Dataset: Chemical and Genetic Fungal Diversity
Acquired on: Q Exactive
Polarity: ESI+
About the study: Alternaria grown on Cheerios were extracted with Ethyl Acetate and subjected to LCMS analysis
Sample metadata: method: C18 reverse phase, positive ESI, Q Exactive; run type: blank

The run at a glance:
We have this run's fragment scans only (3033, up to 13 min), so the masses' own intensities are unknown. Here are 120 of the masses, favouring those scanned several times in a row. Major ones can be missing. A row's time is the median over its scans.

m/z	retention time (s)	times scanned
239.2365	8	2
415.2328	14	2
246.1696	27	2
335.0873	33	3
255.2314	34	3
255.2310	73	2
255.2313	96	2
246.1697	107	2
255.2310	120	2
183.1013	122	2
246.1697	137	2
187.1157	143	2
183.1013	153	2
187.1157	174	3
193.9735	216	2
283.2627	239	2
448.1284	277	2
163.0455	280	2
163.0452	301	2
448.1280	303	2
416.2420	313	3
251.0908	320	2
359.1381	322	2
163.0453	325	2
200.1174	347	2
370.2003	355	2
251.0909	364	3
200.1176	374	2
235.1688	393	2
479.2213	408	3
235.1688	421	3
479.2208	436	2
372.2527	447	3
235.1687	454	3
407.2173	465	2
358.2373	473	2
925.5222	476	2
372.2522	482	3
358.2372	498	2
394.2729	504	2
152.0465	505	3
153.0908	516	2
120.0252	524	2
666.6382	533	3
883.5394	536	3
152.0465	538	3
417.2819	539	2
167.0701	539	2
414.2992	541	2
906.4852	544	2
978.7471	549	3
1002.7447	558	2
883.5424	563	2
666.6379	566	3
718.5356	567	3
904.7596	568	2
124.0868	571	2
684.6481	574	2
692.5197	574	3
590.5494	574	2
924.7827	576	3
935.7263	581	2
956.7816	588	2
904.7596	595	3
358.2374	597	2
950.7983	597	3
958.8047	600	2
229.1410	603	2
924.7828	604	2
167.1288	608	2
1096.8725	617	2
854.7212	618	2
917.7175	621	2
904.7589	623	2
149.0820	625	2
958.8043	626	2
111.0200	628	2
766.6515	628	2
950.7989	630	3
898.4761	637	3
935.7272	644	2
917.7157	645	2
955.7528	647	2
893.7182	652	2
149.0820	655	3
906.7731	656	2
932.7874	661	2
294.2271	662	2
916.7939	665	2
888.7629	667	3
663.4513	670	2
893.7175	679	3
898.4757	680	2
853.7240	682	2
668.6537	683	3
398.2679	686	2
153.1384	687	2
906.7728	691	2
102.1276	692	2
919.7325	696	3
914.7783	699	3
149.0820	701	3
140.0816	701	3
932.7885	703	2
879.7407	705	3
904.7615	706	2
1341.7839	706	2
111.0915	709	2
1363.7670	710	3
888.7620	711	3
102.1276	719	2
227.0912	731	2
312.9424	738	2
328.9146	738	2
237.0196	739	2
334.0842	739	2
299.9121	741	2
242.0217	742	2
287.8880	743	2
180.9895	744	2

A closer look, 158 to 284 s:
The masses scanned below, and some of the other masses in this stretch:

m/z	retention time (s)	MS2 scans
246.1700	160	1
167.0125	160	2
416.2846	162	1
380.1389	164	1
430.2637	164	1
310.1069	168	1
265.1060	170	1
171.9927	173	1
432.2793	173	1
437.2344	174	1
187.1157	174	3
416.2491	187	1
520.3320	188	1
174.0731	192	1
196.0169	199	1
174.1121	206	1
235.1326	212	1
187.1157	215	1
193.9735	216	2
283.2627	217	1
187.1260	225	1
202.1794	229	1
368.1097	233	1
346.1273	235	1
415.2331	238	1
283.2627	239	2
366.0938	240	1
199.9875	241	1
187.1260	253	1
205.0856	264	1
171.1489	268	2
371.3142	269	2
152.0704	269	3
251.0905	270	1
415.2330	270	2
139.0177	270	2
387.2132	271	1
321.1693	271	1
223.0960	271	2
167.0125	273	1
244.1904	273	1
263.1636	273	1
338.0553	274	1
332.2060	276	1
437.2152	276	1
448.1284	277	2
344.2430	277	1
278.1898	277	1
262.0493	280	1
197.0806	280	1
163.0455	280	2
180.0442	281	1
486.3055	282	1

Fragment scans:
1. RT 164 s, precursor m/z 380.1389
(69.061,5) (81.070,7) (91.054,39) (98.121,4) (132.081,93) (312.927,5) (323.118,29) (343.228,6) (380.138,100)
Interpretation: [M+H]+ of C24H17N3O2, probably Benzomalvin B, CN1C(=O)c2ccccc2-n2c(nc3ccccc3c2=O)C1=Cc1ccccc1.
Annotated peaks: 81.070 C6H9+; 91.054 C7H7+ benzyl/tropylium; 132.081 C9H10N+; 323.118 C22H15N2O+ loss of C2H3NO; 380.138 C24H18N3O2+ (precursor)
Structure candidates for C24H17N3O2 [M+H]+, most likely first: Benzomalvin B, CN1C(=O)c2ccccc2-n2c(nc3ccccc3c2=O)C1=Cc1ccccc1 71%; none of these 29%

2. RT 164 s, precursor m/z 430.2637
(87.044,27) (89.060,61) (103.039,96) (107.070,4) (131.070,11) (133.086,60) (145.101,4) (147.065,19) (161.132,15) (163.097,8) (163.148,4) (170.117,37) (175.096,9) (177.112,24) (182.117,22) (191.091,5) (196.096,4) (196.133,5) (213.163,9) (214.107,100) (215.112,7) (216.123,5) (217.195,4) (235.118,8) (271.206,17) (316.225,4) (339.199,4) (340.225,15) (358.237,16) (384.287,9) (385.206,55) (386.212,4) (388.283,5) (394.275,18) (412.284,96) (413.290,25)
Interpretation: Best ion formula, uncertain: C18H40NO10+.
Annotated peaks: 87.044 C4H7O2+; 89.060 C4H9O2+; 103.039 C4H7O3+; 107.070 C4H11O3+; 131.070 C6H11O3+; 133.086 C6H13O3+; 145.101 C11H13+; 147.065 C6H11O4+; 161.132 C12H17+; 163.097 C7H15O4+; 170.117 C9H16NO2+; 175.096 C8H15O4+; 177.112 C8H17O4+; 182.117 C10H16NO2+; 191.091 C8H15O5+; 196.096 C10H14NO3+; 196.133 C11H18NO2+; 213.163 C16H21+; 214.107 C10H16NO4+; 216.123 C10H18NO4+; 217.195 C16H25+; 235.118 C10H19O6+; 385.206 C16H33O10+ loss of C2H7N

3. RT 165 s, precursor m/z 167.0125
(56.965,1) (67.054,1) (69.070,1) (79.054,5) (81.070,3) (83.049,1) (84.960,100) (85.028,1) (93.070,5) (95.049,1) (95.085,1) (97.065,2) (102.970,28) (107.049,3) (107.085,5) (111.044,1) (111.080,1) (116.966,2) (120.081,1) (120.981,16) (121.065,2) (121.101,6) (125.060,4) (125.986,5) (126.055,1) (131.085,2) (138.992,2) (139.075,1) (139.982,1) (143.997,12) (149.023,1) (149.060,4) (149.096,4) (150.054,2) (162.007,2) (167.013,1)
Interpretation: Reads as inorganic or metal-containing ion.

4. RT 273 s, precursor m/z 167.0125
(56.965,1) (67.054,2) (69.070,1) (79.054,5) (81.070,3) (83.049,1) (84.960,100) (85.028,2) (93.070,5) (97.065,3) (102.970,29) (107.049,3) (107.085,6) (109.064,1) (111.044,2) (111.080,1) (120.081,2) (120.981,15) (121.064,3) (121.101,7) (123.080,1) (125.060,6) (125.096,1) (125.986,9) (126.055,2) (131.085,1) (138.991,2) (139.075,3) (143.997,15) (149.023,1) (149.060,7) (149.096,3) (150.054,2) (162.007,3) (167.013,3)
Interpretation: Reads as inorganic or metal-containing ion.

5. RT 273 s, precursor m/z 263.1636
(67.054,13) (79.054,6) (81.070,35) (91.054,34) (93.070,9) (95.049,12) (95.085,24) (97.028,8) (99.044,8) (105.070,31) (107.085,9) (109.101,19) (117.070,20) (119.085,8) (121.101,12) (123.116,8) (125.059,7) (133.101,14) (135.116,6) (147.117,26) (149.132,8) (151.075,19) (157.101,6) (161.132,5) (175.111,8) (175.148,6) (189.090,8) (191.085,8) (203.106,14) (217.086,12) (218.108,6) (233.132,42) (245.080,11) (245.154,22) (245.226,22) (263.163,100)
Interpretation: Composition C16H23O3+; not identified further.
Annotated peaks: 67.054 C5H7+; 79.054 C6H7+; 81.070 C6H9+; 91.054 C7H7+; 93.070 C7H9+; 95.049 C6H7O+; 95.085 C7H11+; 97.028 C5H5O2+; 99.044 C5H7O2+; 105.070 C8H9+; 107.085 C8H11+; 109.101 C8H13+; 117.070 C9H9+; 119.085 C9H11+; 121.101 C9H13+; 123.116 C9H15+; 125.059 C7H9O2+; 133.101 C10H13+; 135.116 C10H15+; 147.117 C11H15+; 149.132 C11H17+; 151.075 C9H11O2+; 157.101 C12H13+; 161.132 C12H17+; 175.111 C12H15O+ loss of C4H8O2; 175.148 C13H19+ loss of C3H4O3; 189.090 C12H13O2+ loss of C4H10O; 203.106 C13H15O2+ loss of C3H8O; 245.154 C16H21O2+ loss of H2O; 263.163 C16H23O3+ (precursor)

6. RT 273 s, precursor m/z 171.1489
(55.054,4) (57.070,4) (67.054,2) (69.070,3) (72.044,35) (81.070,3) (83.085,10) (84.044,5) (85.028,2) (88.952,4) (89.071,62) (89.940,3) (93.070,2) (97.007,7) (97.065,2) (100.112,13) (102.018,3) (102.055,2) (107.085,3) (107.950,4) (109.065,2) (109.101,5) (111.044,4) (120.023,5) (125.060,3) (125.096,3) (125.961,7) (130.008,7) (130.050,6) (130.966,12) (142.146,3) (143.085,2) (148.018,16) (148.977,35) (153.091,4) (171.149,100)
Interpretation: [M+H]+ of C9H18N2O; a weak lead is 3-Cyclohexyl-1,1-dimethylurea, CN(C)C(=O)NC1CCCCC1 or something close to it.
Annotated peaks: 55.054 C4H7+; 57.070 C4H9+; 69.070 C5H9+; 72.044 C3H6NO+ loss of C6H13N; 81.070 C6H9+ loss of C3H10N2O; 83.085 C6H11+ loss of C3H8N2O; 84.044 C4H6NO+ loss of C5H13N; 89.071 C3H9N2O+ loss of C6H10; 100.112 C6H14N+ loss of C3H5NO; 107.085 C8H11+; 109.101 C8H13+ loss of CH6N2O; 125.096 C8H13O+ loss of CH6N2; 171.149 C9H19N2O+ (precursor)
Structure candidates for C9H18N2O [M+H]+, most likely first: 3-Cyclohexyl-1,1-dimethylurea, CN(C)C(=O)NC1CCCCC1 48%; none of these 52%

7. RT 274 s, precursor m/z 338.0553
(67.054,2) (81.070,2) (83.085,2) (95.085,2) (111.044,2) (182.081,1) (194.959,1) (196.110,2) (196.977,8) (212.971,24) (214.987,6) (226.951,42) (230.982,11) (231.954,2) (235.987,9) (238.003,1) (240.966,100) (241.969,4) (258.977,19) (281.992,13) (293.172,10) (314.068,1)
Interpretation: Reads as inorganic or metal-containing ion.

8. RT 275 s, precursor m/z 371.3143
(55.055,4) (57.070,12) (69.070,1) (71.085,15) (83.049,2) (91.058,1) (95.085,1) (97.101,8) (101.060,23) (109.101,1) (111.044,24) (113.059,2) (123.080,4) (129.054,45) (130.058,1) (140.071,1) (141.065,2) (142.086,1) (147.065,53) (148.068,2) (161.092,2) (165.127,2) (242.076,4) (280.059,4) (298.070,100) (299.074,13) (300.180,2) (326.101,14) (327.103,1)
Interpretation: [M+H]+ of C22H42O4, probably Di(2-ethylhexyl) adipate, CCCCC(CC)COC(=O)CCCCC(=O)OCC(CC)CCCC.
Annotated peaks: 57.070 C4H9+ (*CCCC); 71.085 C5H11+; 97.101 C7H13+; 101.060 C5H9O2+; 111.044 C6H7O2+; 123.080 C8H11O+; 129.054 C6H9O3+; 147.065 C6H11O4+
Structure candidates for C22H42O4 [M+H]+, most likely first: Di(2-ethylhexyl) adipate, CCCCC(CC)COC(=O)CCCCC(=O)OCC(CC)CCCC 83%; none of these 17%

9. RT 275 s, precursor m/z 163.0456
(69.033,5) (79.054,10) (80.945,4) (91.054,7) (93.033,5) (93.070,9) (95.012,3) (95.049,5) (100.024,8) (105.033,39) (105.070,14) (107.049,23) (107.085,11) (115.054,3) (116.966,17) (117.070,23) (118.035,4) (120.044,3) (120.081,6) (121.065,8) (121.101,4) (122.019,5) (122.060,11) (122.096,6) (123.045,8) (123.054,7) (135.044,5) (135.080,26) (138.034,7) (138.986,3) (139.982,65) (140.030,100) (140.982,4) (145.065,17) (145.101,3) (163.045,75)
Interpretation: Fragments with one fitting formula: 117.070 C9H9+, 91.054 C7H7+. No formula scored well. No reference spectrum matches.

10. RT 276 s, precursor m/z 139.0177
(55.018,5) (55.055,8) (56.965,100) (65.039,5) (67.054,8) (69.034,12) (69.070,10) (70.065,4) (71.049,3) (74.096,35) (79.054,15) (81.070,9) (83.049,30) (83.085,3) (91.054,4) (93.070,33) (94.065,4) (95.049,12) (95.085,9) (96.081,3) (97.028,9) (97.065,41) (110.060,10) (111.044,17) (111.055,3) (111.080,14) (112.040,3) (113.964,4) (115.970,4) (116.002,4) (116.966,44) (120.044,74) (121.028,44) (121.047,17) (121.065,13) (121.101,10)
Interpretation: Reads as calcium adduct ion (CaC4H7N2O+). A better scan would help confirm this.

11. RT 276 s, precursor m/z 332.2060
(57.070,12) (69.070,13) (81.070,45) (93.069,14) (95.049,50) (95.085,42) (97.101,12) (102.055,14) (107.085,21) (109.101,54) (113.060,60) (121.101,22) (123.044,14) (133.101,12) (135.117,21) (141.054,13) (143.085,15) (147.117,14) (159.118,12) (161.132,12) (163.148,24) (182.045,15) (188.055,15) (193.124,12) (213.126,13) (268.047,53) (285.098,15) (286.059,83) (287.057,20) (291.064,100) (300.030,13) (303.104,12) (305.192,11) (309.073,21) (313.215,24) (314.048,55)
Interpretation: C16H30NO6+; most likely C16H26O6 as [M+NH4]+. No structure assigned. A better scan would help confirm this.
Annotated peaks: 57.070 C4H9+; 69.070 C5H9+; 81.070 C6H9+; 93.069 C7H9+; 95.049 C6H7O+; 95.085 C7H11+; 97.101 C7H13+; 107.085 C8H11+; 109.101 C8H13+; 113.060 C6H9O2+; 121.101 C9H13+; 123.044 C7H7O2+; 133.101 C10H13+; 135.117 C10H15+; 141.054 C7H9O3+; 143.085 C11H11+; 147.117 C11H15+; 159.118 C12H15+; 161.132 C12H17+; 163.148 C12H19+; 182.045 C8H8NO4+; 188.055 C7H10NO5+

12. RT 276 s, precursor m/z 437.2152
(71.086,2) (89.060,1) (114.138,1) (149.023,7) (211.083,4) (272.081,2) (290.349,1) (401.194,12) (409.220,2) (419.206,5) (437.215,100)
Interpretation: Likely Tentoxin, CC(C)CC1NC(=O)C(C)N(C)C(=O)CNC(=O)C(=Cc2ccccc2)N(C)C1=O or a close isomer (C22H30N4O4, [M+Na]+). A better scan would help confirm this.
Annotated peaks: 71.086 C5H11+; 149.023 C8H5O3+; 409.220 C21H30N4NaO3+ loss of CO; 437.215 C22H30N4NaO4+ (precursor)

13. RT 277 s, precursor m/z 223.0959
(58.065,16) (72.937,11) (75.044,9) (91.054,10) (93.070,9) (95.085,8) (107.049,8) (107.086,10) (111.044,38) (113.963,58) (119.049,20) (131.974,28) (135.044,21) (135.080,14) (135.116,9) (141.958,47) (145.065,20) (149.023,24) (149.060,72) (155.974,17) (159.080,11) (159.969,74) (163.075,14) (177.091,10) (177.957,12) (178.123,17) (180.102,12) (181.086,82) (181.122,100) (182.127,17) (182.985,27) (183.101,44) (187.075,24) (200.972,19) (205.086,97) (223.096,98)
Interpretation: C12H15O4+; most likely C12H14O4 as [M+H]+. No structure assigned.
Annotated peaks: 75.044 C3H7O2+; 91.054 C7H7+; 93.070 C7H9+; 95.085 C7H11+; 107.049 C7H7O+; 107.086 C8H11+; 111.044 C6H7O2+; 119.049 C8H7O+; 135.044 C8H7O2+ loss of C4H8O2; 135.080 C9H11O+ loss of C3H4O3; 135.116 C10H15+ loss of C2O4; 145.065 C10H9O+ loss of C2H6O3; 149.023 C8H5O3+ loss of C4H10O; 149.060 C9H9O2+ loss of C3H6O2; 159.080 C11H11O+ loss of CH2O2 + H2O; 163.075 C10H11O2+ loss of C2H4O2; 177.091 C11H13O2+ loss of CH2O2; 181.086 C10H13O3+ loss of C2H2O; 187.075 C12H11O2+ loss of 2 H2O; 205.086 C12H13O3+ loss of H2O; 223.096 C12H15O4+ (precursor)

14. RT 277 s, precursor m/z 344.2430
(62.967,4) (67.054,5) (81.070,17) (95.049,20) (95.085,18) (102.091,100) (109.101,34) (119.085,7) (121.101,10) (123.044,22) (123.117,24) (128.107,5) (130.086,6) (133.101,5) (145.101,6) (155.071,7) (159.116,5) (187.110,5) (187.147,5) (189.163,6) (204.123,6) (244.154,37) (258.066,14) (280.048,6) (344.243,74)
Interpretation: Best ion formula, uncertain: C18H34NO5+.
Annotated peaks: 67.054 C5H7+; 81.070 C6H9+; 95.049 C6H7O+; 95.085 C7H11+; 102.091 C5H12NO+; 109.101 C8H13+; 119.085 C9H11+; 121.101 C9H13+; 123.044 C7H7O2+; 123.117 C9H15+; 128.107 C7H14NO+; 130.086 C6H12NO2+; 133.101 C10H13+; 145.101 C11H13+; 155.071 C8H11O3+; 159.116 C12H15+; 189.163 C14H21+; 204.123 C9H18NO4+; 244.154 C12H22NO4+; 344.243 C18H34NO5+ (precursor)

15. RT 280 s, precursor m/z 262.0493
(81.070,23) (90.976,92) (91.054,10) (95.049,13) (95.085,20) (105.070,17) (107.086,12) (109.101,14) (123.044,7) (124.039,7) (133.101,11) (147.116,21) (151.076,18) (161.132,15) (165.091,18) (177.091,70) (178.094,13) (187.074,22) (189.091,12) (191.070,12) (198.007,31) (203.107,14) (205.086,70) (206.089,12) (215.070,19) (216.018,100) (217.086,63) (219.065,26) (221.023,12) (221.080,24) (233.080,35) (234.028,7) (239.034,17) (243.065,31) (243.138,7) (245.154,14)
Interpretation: Reads as calcium adduct ion (CaC7H15N4O2Cl+).

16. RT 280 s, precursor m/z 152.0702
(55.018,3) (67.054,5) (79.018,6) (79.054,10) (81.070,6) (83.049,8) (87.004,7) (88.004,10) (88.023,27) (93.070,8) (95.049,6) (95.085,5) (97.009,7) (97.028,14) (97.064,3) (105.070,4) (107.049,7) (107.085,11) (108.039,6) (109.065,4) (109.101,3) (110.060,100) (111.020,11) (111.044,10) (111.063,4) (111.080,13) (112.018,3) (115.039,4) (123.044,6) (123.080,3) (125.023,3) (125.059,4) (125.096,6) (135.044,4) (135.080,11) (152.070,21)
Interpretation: C8H10NO2+; most likely C8H9NO2 as [M+H]+. No structure assigned.
Annotated peaks: 67.054 C5H7+ loss of C3H3NO2; 79.018 C5H3O+ loss of C3H7NO; 79.054 C6H7+ loss of C2H3NO2; 81.070 C6H9+ loss of C2HNO2; 83.049 C5H7O+ loss of C3H3NO; 93.070 C7H9+ loss of CHNO2; 95.049 C6H7O+ loss of C2H3NO; 97.028 C5H5O2+ loss of C3H5N; 107.049 C7H7O+ loss of CH3NO; 109.065 C7H9O+ loss of HNCO; 110.060 C6H8NO+ loss of C2H2O; 111.044 C6H7O2+ loss of C2H3N; 123.044 C7H7O2+ loss of CH3N; 125.059 C7H9O2+ loss of HCN; 135.044 C8H7O2+ loss of NH3; 152.070 C8H10NO2+ (precursor)
Structure candidates for C8H9NO2 [M+H]+, most likely first: Acetaminophen, CC(=O)Nc1ccc(O)cc1 20%; 3-Acetamidophenol, CC(=O)Nc1cccc(O)c1 7%; none of these 73%

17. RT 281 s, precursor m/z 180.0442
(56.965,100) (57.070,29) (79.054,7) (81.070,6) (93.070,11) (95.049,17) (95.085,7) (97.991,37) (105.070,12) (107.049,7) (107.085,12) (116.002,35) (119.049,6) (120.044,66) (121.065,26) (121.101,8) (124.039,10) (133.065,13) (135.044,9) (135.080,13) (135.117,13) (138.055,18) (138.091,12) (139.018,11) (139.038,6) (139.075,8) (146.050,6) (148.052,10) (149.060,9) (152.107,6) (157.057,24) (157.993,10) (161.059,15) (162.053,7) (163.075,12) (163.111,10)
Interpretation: Fragments with one fitting formula: 105.070 C8H9+, 57.070 C4H9+. No formula scored well. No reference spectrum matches.

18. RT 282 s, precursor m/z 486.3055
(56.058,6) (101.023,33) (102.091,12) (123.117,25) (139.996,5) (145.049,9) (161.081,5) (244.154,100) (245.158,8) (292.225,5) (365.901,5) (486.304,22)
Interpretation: Best ion formula, uncertain: C25H44NO8+. A better scan would help confirm this.
Annotated peaks: 101.023 C4H5O3+; 102.091 C5H12NO+; 123.117 C9H15+; 145.049 C6H9O4+; 161.081 C7H13O4+; 244.154 C12H22NO4+; 486.304 C25H44NO8+ (precursor)

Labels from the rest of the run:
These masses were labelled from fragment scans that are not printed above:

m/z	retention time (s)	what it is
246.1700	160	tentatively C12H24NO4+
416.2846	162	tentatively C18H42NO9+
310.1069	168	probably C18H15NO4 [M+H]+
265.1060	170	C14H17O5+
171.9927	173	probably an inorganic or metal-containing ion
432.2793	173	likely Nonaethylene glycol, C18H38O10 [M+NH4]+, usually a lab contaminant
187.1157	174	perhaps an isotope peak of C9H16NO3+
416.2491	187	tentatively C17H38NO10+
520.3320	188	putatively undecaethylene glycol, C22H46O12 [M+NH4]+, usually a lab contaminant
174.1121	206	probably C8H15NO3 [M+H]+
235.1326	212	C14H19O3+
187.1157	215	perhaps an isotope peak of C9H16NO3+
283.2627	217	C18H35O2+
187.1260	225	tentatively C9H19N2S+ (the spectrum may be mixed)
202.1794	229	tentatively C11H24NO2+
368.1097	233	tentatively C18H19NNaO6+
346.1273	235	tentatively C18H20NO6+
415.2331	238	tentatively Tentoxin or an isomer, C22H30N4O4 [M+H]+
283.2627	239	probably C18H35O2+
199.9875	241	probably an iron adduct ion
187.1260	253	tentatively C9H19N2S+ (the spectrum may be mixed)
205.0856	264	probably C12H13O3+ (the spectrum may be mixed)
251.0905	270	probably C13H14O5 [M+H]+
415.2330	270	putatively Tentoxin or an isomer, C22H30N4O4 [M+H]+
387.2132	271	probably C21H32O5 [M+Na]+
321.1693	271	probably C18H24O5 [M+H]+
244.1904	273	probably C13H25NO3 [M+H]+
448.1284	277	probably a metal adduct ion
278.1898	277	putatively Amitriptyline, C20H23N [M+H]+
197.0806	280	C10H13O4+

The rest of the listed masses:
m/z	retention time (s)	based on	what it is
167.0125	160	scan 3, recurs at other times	probably an inorganic or metal-containing ion (perhaps background, or a peak's tail)
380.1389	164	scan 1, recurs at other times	likely Benzomalvin B, C24H17N3O2 [M+H]+ (perhaps background, or a peak's tail)
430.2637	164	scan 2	tentatively C18H40NO10+
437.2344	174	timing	probably [M+Na]+ of the molecule that gives 432.2793 (likely Nonaethylene glycol), usually a lab contaminant
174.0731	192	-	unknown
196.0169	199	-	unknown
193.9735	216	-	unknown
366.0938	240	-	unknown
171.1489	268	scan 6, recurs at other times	tentatively 3-Cyclohexyl-1,1-dimethylurea or an isomer, C9H18N2O [M+H]+ (perhaps background, or a peak's tail)
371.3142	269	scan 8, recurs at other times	likely Di(2-ethylhexyl) adipate, C22H42O4 [M+H]+, usually a lab contaminant (perhaps background, or a peak's tail)
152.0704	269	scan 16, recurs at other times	probably C8H9NO2 [M+H]+ (perhaps background, or a peak's tail)
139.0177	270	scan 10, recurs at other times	probably a calcium adduct ion (perhaps background, or a peak's tail)
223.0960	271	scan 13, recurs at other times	probably C12H14O4 [M+H]+ (perhaps background, or a peak's tail)
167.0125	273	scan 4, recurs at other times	probably an inorganic or metal-containing ion (perhaps background, or a peak's tail)
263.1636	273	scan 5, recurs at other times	C16H23O3+ (perhaps background, or a peak's tail)
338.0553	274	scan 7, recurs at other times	probably an inorganic or metal-containing ion (perhaps background, or a peak's tail)
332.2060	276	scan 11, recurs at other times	probably C16H26O6 [M+NH4]+ (perhaps background, or a peak's tail)
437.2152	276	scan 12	likely Tentoxin or an isomer, C22H30N4O4 [M+Na]+
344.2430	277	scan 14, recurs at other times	tentatively C18H34NO5+ (perhaps background, or a peak's tail)
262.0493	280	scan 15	probably a calcium adduct ion
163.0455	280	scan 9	unknown
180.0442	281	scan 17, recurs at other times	unknown (perhaps background, or a peak's tail)
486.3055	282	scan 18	tentatively C25H44NO8+

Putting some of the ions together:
- At 173 s, 2 masses probably come from one molecule, likely Nonaethylene glycol (C18H38O10), usually a lab contaminant: 432.2793 [M+NH4]+ and 437.2344 [M+Na]+.